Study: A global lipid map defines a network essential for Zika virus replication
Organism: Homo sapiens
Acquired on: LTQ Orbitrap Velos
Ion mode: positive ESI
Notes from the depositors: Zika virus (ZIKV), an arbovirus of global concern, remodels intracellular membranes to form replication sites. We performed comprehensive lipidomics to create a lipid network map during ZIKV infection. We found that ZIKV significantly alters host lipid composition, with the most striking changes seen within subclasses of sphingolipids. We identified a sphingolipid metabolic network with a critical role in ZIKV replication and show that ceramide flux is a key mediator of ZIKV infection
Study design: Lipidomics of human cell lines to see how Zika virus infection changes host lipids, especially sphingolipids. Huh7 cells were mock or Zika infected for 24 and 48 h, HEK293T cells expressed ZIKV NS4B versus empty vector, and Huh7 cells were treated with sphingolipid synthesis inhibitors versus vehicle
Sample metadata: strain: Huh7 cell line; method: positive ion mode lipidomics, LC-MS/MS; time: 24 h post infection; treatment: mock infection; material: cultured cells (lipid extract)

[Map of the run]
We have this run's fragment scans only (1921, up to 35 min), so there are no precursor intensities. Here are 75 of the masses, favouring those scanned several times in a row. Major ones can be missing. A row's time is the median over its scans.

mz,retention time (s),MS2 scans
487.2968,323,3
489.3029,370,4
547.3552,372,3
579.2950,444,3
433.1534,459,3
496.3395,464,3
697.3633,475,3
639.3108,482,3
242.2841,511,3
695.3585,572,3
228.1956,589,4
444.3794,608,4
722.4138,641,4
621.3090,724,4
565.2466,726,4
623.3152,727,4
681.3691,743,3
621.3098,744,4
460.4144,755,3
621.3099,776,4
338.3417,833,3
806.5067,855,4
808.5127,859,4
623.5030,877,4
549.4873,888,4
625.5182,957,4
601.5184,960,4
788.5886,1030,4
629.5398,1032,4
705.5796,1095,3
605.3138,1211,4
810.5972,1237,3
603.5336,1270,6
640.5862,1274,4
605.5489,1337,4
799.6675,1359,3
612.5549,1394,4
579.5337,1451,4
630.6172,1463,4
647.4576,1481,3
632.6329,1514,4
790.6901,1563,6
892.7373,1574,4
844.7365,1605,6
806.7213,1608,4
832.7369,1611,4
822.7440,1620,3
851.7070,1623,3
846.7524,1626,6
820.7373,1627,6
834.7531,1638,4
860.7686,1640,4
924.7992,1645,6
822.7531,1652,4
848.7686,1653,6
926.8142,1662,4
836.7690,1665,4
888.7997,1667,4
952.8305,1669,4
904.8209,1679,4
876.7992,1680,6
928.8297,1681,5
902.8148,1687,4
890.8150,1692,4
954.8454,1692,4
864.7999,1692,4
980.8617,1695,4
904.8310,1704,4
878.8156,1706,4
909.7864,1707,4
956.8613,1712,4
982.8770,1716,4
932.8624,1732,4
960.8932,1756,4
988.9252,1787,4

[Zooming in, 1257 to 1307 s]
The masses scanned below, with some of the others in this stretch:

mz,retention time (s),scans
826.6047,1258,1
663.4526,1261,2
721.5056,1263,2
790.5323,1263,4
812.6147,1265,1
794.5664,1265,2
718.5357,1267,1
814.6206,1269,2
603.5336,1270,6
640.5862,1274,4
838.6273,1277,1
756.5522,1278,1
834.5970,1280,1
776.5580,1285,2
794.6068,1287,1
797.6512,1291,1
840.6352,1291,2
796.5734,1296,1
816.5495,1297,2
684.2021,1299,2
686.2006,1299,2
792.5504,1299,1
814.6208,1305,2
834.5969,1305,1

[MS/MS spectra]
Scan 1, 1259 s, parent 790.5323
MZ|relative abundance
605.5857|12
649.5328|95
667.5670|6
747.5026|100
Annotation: Ion formula probably C43H78NNaO8P+. Class: Glycerophospholipids. A better scan would help confirm this.
Peak formulas, by exact mass:
  649.5328 C40H74O4P+ (C3H4NNaO4 lost)

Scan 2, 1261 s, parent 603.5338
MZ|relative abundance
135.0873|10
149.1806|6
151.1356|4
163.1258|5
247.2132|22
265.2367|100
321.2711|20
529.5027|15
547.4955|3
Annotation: Ion formula probably C39H71O4+. Some main peaks are unassigned, so the spectrum may be mixed.

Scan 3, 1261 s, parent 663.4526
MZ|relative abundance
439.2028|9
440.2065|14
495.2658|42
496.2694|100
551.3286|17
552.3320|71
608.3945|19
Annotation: [M+H]+ of C42H63O4P, probably Tris(2,4-di-tert-butylphenyl)phosphate, CC(C)(C)c1ccc(OP(=O)(Oc2ccc(C(C)(C)C)cc2C(C)(C)C)Oc2ccc(C(C)(C)C)cc2C(C)(C)C)c(C(C)(C)C)c1.

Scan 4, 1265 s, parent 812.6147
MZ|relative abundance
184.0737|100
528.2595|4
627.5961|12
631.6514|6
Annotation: [M+H]+ of PC 38:3, C46H86NO8P (rule-based lipid annotation). Only the total of carbons and double bonds is known.
Peak formulas, by exact mass:
  184.0737 C5H15NO4P+
  627.5961 C42H77NO2+•

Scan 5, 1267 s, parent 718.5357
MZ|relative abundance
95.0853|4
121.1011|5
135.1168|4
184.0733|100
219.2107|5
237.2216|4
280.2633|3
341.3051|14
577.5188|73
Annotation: The ion is C39H77NO8P+. Class: Glycerophospholipids.
Peak formulas, by exact mass:
  121.1011 C9H13+
  184.0733 C5H15NO4P+
  219.2107 C16H27+
  341.3051 C21H41O3+
  577.5188 C37H69O4+ (C2H8NO4P lost)

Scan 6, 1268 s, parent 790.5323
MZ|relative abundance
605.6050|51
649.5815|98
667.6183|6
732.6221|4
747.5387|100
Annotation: Ion formula probably C43H78NNaO8P+. A better scan would help confirm this.

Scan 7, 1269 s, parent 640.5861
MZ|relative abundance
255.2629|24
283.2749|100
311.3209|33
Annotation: The ion is C39H78NO5+. A better scan would help confirm this. Some main peaks are unassigned, so the spectrum may be mixed.

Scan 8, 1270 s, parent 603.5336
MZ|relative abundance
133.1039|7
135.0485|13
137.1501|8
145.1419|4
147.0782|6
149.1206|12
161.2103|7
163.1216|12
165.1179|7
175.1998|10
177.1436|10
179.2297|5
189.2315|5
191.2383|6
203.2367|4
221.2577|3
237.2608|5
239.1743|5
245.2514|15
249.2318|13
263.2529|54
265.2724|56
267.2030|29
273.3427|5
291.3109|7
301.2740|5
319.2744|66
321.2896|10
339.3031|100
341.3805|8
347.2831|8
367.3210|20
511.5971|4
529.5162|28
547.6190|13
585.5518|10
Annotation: The ion is C39H71O4+. A better scan would help confirm this. Some main peaks are unassigned, so the spectrum may be mixed.

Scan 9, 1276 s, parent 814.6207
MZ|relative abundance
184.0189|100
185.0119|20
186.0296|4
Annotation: Ion formula probably C46H87NO8P+. The selected precursor is its M+2 isotope peak.

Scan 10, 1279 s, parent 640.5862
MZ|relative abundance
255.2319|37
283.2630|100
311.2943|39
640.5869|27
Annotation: Ion formula probably C39H78NO5+.
Peak formulas, by exact mass:
  255.2319 C16H31O2+
  283.2630 C18H35O2+
  311.2943 C20H39O2+
  640.5869 precursor

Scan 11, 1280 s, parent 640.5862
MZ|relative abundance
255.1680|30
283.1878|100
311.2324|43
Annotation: Ion formula probably C39H78NO5+.

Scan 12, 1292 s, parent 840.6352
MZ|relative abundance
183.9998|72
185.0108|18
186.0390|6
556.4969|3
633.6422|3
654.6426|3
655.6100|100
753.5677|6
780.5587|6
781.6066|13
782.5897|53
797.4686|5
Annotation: A weak lead: PC 40:4, C48H88NO8P, [M+H]+. The selected precursor is its M+2 isotope peak.

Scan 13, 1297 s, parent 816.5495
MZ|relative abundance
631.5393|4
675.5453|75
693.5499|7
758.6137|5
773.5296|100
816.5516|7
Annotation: The ion is C45H80NNaO8P+. A better scan would help confirm this.

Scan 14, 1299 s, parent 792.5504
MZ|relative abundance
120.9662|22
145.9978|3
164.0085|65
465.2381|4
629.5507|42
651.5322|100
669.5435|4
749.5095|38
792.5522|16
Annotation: Likely formula C43H80NO8P ([M+Na]+, ion C43H80NNaO8P+). Class: Glycerophospholipids.
Peak formulas, by exact mass:
  164.0085 C2H8NNaO4P+
  465.2381 C23H39NaO6P+
  629.5507 C41H73O4+ (C2H7NNaO4P lost)
  749.5095 C41H75NaO8P+ (C2H5N lost)
  792.5522 precursor

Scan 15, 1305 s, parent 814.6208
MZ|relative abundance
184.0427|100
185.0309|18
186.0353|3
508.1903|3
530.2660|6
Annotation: Likely the lipid PC 38:3 (C46H86NO8P, [M+H]+). The selected precursor is its M+2 isotope peak.

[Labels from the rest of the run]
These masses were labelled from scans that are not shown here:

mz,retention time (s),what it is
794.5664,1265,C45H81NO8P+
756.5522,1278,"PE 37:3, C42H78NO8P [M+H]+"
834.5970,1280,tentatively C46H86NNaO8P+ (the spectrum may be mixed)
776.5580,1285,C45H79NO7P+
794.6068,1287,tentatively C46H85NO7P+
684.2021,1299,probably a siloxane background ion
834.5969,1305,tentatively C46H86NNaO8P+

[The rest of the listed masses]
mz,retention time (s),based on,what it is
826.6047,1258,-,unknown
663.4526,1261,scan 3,"likely Tris(2,4-di-tert-butylphenyl)phosphate, C42H63O4P [M+H]+, usually a lab contaminant"
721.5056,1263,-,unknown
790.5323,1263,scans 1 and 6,tentatively C43H78NNaO8P+
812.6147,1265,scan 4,"PC 38:3, C46H86NO8P [M+H]+"
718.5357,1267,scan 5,C39H77NO8P+
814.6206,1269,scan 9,perhaps an isotope peak of C46H87NO8P+
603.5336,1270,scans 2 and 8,tentatively C39H71O4+ (the spectrum may be mixed)
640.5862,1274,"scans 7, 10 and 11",probably C39H78NO5+ (the spectrum may be mixed)
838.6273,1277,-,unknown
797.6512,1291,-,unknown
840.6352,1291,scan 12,perhaps an isotope peak of C48H89NO8P+
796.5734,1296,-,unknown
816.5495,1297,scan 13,probably C45H80NNaO8P+
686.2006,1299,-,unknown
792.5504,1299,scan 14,probably C43H80NO8P [M+Na]+
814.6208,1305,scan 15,perhaps an isotope peak of C46H87NO8P+